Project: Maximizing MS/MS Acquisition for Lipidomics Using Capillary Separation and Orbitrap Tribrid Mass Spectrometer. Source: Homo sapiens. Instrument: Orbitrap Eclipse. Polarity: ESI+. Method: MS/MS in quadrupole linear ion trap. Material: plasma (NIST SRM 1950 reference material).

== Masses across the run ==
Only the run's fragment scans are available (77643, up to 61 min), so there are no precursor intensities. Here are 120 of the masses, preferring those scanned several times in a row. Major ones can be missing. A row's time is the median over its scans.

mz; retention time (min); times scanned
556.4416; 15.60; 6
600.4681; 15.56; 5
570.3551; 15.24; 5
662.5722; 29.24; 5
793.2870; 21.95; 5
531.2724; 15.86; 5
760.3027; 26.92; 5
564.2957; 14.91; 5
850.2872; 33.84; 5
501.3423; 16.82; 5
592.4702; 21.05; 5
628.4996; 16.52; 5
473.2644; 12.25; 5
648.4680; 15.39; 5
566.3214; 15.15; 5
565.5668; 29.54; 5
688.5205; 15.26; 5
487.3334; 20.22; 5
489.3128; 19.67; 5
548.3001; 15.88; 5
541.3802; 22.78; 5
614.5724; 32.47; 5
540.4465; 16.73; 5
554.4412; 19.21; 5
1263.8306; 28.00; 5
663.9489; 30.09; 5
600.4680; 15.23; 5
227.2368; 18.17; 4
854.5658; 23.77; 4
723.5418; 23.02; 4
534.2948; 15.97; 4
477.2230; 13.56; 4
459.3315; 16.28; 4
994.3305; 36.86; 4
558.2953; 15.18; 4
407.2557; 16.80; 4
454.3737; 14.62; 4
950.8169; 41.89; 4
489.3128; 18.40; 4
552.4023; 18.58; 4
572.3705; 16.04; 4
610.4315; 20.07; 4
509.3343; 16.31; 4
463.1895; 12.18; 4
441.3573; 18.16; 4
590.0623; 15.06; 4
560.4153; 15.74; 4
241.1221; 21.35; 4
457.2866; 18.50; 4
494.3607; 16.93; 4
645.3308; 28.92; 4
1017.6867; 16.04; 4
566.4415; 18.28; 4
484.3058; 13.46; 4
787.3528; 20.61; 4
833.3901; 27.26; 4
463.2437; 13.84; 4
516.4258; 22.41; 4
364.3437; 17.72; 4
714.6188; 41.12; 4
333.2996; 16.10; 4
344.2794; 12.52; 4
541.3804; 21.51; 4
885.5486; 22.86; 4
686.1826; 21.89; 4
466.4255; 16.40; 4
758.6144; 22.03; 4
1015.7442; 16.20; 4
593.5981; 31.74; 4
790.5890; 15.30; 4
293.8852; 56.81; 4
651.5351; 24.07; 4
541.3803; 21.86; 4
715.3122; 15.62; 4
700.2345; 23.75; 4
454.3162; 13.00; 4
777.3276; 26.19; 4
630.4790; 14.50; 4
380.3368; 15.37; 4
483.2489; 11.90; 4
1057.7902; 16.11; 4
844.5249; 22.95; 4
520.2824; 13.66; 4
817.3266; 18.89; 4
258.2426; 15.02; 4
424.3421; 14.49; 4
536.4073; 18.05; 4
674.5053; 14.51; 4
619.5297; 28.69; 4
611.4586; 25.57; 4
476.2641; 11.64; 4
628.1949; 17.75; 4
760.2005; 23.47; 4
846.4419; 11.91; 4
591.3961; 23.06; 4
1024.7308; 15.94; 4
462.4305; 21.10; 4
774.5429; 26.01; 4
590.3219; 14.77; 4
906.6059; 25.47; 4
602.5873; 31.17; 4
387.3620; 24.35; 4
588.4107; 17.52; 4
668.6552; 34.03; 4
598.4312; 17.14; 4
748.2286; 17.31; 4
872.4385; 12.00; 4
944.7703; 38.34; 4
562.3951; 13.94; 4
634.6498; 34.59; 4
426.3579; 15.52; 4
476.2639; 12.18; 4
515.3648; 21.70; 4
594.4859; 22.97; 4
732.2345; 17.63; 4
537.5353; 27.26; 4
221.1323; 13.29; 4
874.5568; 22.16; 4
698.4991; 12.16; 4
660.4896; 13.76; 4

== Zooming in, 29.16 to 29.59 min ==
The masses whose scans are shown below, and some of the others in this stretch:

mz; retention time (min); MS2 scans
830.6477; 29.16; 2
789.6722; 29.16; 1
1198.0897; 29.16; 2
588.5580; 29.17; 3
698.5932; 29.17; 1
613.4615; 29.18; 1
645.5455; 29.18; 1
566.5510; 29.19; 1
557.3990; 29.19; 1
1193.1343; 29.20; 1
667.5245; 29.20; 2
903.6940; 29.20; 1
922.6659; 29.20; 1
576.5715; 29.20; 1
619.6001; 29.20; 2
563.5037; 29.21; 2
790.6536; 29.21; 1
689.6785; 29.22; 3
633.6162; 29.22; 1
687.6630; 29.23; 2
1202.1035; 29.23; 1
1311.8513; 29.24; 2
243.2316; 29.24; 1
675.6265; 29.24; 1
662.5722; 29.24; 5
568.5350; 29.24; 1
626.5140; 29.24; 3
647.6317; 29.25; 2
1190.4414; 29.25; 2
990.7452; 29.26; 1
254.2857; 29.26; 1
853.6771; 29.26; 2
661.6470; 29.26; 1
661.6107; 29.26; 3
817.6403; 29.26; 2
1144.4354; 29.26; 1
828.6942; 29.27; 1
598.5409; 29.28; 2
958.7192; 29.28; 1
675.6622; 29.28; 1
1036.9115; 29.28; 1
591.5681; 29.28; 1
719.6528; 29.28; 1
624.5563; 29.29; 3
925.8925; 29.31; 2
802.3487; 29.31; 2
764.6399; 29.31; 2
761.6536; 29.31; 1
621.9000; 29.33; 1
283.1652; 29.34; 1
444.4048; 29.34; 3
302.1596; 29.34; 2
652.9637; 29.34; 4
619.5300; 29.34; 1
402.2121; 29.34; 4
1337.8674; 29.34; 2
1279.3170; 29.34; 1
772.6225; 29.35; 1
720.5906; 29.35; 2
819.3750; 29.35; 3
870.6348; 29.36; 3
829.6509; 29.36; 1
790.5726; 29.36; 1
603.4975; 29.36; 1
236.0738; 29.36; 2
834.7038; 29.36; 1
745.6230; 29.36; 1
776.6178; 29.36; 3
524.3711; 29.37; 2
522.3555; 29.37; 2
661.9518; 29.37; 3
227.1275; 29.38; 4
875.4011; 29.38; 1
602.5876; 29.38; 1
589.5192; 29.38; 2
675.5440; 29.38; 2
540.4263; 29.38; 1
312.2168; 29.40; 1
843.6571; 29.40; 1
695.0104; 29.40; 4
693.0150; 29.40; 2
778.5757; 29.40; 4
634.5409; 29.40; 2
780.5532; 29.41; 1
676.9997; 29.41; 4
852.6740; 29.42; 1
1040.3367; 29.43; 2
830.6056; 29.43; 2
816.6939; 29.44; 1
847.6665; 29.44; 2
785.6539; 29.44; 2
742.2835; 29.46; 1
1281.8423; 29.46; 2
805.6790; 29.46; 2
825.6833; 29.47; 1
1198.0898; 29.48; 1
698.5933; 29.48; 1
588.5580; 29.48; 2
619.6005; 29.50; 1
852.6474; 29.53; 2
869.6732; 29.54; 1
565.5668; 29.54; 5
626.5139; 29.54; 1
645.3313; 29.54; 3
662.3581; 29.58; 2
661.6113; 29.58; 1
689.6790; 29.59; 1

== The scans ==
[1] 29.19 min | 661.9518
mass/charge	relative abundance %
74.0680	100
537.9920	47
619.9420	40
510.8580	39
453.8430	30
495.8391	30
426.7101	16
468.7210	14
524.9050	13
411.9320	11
Likely inorganic or metal-containing ion.

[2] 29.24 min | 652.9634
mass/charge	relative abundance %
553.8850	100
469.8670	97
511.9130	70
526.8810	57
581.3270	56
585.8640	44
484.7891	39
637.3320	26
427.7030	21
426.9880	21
Likely inorganic or metal-containing ion.

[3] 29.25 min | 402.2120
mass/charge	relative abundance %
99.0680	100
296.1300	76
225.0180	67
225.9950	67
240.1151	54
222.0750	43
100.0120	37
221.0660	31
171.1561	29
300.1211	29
Tentative composition C19H32NO8+. Much of the strong signal is not assigned to this ion.

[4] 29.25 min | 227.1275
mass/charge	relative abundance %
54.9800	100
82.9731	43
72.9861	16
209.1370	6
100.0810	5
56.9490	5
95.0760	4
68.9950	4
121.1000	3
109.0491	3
Ion formula C12H19O4+; adduct and structure open. A better scan would help confirm this. Much of the strong signal is not assigned to this ion.

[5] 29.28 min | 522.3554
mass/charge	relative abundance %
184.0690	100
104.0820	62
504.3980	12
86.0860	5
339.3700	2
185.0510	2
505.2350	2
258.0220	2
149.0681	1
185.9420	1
Tentative composition C26H53NO7P+.

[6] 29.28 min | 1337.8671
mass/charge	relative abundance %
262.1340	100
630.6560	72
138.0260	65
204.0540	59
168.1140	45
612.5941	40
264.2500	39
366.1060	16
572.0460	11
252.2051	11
Tentative composition C68H125N2O23+. A better scan would help confirm this.

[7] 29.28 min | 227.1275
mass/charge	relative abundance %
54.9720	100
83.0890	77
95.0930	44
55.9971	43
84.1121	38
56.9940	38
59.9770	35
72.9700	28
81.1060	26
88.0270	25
Ion formula C12H19O4+; adduct and structure open. A better scan would help confirm this. Much of the strong signal is not assigned to this ion.

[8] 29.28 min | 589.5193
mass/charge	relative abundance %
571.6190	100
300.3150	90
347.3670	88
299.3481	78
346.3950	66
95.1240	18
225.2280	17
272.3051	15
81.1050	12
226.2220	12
Tentative composition C38H69O4+. Much of the strong signal is not assigned to this ion.

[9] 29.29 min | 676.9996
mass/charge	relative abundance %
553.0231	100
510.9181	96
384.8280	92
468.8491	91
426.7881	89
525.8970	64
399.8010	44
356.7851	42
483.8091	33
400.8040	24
Likely inorganic or metal-containing ion.

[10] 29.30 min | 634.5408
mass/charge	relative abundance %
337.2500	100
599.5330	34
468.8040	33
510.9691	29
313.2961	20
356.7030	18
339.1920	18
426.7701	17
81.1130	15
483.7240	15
Tentative composition C39H72NO5+.

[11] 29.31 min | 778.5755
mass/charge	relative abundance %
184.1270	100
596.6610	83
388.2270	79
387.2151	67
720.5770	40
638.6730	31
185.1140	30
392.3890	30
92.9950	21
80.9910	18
Tentative composition C45H81NO7P+. A better scan would help confirm this. Much of the strong signal is not assigned to this ion.

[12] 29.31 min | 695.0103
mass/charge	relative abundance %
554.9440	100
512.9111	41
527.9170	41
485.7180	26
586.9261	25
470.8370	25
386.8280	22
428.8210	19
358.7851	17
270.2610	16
Likely inorganic or metal-containing ion.

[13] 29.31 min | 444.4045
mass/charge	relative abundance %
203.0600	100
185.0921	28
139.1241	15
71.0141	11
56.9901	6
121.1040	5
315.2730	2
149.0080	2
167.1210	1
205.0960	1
Tentative composition C26H54NO4+. A better scan would help confirm this. Much of the strong signal is not assigned to this ion.

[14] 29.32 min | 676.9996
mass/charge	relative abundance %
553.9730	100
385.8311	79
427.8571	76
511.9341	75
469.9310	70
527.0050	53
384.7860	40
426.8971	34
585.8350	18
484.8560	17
Likely inorganic or metal-containing ion.

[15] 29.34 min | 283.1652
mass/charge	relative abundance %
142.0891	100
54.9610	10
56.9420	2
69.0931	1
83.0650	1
Tentative composition C14H23N2O4+. A better scan would help confirm this. Much of the strong signal is not assigned to this ion.

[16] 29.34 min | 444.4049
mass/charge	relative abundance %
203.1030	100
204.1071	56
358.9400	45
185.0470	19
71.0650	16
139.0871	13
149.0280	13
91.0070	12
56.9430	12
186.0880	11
Tentative composition C26H54NO4+. Much of the strong signal is not assigned to this ion.

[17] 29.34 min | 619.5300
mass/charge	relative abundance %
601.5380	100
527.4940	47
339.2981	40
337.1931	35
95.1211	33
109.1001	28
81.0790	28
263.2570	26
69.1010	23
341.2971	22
Tentative composition C39H71O5+.

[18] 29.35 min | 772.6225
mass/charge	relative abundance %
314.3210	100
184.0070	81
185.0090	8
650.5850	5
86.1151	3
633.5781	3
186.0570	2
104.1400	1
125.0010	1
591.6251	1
Tentative composition C44H87NO7P+.

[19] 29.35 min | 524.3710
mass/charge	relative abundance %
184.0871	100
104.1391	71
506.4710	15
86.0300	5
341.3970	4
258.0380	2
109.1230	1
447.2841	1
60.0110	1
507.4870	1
Ion formula C26H55NO7P+; adduct and structure open. A better scan would help confirm this.
Assigned peaks: 184.0871: C13H12O+•

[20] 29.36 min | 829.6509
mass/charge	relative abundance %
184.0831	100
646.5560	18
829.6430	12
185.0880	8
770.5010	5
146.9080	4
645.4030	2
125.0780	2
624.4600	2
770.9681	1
Tentative composition C47H91NO8P+. The selected precursor is its M+1 isotope peak.

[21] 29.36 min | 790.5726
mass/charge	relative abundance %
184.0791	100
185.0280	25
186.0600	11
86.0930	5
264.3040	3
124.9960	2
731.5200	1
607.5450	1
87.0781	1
Tentative composition C46H81NO7P+. A better scan would help confirm this. Much of the strong signal is not assigned to this ion.

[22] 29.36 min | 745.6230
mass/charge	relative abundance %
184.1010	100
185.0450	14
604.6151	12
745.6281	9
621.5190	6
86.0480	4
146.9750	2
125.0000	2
Tentatively the lipid SM 37:1;O2 (C42H85N2O6P, [M+H]+).
Assigned peaks: 745.6281: precursor; 621.5190: C35H74O6P+

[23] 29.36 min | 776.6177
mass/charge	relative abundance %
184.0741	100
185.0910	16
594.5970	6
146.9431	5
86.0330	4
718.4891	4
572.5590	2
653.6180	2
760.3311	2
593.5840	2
phosphatidylcholine; PC 35:0; C43H86NO8P; [M+H]+. Only the total of carbons and double bonds is known.
Assigned peaks: 594.5970: C42H76N+

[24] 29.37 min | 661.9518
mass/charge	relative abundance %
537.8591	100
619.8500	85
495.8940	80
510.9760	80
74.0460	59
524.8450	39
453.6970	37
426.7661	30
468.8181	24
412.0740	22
Likely inorganic or metal-containing ion.

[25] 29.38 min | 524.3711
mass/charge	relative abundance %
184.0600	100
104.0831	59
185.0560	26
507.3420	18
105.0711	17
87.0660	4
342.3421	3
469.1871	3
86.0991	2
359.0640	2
Tentative composition C26H55NO7P+.
Assigned peaks: 507.3420: C26H52O7P+; 185.0560: C5H14O5P+; 184.0600: C8H10NO4+

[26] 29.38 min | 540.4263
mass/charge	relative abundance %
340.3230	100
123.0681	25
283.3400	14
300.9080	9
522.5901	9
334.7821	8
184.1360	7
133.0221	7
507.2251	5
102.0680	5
Tentative composition C31H58NO6+.

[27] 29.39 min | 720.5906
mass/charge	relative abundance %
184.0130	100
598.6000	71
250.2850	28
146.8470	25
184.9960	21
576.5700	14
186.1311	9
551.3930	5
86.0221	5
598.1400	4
Tentative composition C40H83NO7P+.

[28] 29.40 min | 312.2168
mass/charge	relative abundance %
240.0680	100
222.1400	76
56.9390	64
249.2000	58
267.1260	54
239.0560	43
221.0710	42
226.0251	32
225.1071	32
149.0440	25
Tentative composition C17H30NO4+. Much of the strong signal is not assigned to this ion.

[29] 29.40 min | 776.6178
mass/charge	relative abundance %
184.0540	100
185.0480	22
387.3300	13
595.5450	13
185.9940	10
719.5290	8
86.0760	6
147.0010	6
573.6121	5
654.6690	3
Ion formula C43H87NO8P+; adduct and structure open. A better scan would help confirm this.

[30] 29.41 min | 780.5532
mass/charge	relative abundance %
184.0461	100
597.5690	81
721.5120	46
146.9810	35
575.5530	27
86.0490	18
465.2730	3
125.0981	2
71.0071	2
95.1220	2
Tentative composition C44H79NO8P+. A better scan would help confirm this.
Assigned peaks: 721.5120: C42H74O7P+

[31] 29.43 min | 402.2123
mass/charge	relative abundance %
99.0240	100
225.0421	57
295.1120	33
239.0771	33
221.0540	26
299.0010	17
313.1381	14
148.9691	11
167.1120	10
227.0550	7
Likely siloxane background ion. A better scan would help confirm this.

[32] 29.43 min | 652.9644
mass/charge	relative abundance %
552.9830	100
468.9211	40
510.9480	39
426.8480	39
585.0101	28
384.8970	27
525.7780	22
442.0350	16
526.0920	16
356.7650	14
Likely inorganic or metal-containing ion.

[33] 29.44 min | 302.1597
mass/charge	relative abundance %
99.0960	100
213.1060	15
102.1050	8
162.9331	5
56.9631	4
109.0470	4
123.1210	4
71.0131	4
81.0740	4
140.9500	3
Ion formula C14H24NO6+; adduct and structure open. A better scan would help confirm this. Much of the strong signal is not assigned to this ion.

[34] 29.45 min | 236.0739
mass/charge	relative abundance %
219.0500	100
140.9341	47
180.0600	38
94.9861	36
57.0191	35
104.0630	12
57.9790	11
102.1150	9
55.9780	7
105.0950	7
Tentative composition C12H14NO2S+.

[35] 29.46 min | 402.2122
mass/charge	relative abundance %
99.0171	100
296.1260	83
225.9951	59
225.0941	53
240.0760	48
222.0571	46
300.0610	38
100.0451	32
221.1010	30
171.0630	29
Likely siloxane background ion. A better scan would help confirm this.

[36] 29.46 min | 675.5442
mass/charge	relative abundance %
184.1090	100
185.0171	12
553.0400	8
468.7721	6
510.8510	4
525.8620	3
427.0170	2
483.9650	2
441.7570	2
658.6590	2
Tentative composition C37H76N2O6P+.
Assigned peaks: 184.1090: C6H19NO3P+

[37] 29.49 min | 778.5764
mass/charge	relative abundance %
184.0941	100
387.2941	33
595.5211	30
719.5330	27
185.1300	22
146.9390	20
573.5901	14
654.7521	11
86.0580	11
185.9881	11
Tentative composition C45H81NO7P+. A better scan would help confirm this.

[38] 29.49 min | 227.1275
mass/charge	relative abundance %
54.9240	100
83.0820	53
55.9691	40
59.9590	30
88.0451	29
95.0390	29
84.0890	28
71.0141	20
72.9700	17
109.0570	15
Ion formula C12H19O4+; adduct and structure open. A better scan would help confirm this. Much of the strong signal is not assigned to this ion.

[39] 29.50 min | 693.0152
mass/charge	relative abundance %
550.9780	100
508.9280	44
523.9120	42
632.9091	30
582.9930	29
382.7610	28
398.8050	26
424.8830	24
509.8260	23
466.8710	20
Likely inorganic or metal-containing ion.

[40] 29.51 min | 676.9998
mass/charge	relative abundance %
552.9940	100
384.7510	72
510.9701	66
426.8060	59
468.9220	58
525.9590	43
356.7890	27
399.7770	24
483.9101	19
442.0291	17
Likely inorganic or metal-containing ion.

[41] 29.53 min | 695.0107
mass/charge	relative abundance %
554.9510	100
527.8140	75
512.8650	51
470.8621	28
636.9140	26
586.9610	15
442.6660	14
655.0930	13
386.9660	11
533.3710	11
Likely inorganic or metal-containing ion.

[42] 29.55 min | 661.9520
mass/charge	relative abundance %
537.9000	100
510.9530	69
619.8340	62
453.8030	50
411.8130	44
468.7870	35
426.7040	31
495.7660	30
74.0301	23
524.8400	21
Likely inorganic or metal-containing ion.

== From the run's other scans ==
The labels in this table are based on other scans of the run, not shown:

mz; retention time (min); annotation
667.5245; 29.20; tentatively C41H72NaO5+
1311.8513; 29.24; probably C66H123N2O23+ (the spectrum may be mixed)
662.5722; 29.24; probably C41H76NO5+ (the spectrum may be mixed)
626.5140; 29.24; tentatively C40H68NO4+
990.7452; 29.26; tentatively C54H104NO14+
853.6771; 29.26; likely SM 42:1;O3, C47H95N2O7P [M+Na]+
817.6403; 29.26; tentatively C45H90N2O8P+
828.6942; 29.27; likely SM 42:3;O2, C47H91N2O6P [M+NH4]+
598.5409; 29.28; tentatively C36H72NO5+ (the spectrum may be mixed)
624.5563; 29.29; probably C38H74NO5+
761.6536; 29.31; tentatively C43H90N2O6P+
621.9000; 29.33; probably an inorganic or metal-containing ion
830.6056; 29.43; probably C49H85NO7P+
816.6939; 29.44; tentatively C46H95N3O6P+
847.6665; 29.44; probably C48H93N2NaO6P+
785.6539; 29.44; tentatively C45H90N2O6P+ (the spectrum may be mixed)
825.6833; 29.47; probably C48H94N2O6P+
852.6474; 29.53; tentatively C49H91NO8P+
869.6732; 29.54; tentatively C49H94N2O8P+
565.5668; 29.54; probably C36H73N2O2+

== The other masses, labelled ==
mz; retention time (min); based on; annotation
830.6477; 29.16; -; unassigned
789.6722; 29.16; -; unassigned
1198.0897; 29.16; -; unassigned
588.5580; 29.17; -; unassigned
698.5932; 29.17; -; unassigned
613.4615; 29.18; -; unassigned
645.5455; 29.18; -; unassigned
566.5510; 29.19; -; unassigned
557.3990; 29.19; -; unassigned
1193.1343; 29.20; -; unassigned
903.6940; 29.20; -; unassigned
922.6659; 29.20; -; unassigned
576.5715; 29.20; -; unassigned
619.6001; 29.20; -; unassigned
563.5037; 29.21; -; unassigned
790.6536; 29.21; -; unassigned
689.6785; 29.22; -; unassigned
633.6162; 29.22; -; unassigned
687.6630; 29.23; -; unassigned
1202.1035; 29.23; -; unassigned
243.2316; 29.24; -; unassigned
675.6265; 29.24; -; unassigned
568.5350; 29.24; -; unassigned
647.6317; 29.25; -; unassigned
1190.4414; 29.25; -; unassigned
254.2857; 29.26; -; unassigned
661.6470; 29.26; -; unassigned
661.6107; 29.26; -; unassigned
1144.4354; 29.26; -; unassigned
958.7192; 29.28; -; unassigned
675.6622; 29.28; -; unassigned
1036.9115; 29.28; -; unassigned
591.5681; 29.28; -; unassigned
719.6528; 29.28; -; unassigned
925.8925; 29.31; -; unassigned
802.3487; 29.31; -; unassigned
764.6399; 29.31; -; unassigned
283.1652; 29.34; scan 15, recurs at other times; tentatively C14H23N2O4+ (the spectrum may be mixed) (perhaps background, or a peak's tail)
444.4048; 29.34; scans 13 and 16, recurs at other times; tentatively C26H54NO4+ (the spectrum may be mixed) (perhaps background, or a peak's tail)
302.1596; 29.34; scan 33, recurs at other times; probably C14H24NO6+ (the spectrum may be mixed) (perhaps background, or a peak's tail)
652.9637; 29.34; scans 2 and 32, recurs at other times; probably an inorganic or metal-containing ion (perhaps background, or a peak's tail)
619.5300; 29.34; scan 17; tentatively C39H71O5+
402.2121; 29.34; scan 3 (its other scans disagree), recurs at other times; tentatively C19H32NO8+ (the spectrum may be mixed) (perhaps background, or a peak's tail)
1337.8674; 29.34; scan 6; tentatively C68H125N2O23+
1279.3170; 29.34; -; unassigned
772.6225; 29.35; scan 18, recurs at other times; tentatively C44H87NO7P+ (perhaps background, or a peak's tail)
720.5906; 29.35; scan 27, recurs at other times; tentatively C40H83NO7P+ (perhaps background, or a peak's tail)
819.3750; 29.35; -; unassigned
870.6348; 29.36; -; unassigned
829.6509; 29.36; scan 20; perhaps an isotope peak of C47H91NO8P+
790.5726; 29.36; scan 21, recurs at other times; tentatively C46H81NO7P+ (the spectrum may be mixed) (perhaps background, or a peak's tail)
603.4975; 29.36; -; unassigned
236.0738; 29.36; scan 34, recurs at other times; tentatively C12H14NO2S+ (perhaps background, or a peak's tail)
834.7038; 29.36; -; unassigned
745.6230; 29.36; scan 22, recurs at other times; tentatively SM 37:1;O2, C42H85N2O6P [M+H]+ (perhaps background, or a peak's tail)
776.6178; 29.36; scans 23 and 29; PC 35:0, C43H86NO8P [M+H]+
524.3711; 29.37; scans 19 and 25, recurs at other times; probably C26H55NO7P+ (perhaps background, or a peak's tail)
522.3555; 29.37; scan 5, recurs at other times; tentatively C26H53NO7P+ (perhaps background, or a peak's tail)
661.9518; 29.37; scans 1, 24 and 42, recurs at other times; probably an inorganic or metal-containing ion (perhaps background, or a peak's tail)
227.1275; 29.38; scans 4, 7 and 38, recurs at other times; probably C12H19O4+ (the spectrum may be mixed) (perhaps background, or a peak's tail)
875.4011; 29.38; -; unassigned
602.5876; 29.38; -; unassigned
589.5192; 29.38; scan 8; tentatively C38H69O4+ (the spectrum may be mixed)
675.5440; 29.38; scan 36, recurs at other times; tentatively C37H76N2O6P+ (perhaps background, or a peak's tail)
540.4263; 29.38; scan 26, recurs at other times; tentatively C31H58NO6+ (perhaps background, or a peak's tail)
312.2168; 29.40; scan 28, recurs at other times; tentatively C17H30NO4+ (the spectrum may be mixed) (perhaps background, or a peak's tail)
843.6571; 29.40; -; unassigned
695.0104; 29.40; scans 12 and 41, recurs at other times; probably an inorganic or metal-containing ion (perhaps background, or a peak's tail)
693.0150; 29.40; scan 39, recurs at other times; probably an inorganic or metal-containing ion (perhaps background, or a peak's tail)
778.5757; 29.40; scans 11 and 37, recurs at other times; tentatively C45H81NO7P+ (the spectrum may be mixed) (perhaps background, or a peak's tail)
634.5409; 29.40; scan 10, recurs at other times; tentatively C39H72NO5+ (perhaps background, or a peak's tail)
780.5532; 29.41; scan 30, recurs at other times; tentatively C44H79NO8P+ (perhaps background, or a peak's tail)
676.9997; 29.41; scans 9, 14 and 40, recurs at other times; probably an inorganic or metal-containing ion (perhaps background, or a peak's tail)
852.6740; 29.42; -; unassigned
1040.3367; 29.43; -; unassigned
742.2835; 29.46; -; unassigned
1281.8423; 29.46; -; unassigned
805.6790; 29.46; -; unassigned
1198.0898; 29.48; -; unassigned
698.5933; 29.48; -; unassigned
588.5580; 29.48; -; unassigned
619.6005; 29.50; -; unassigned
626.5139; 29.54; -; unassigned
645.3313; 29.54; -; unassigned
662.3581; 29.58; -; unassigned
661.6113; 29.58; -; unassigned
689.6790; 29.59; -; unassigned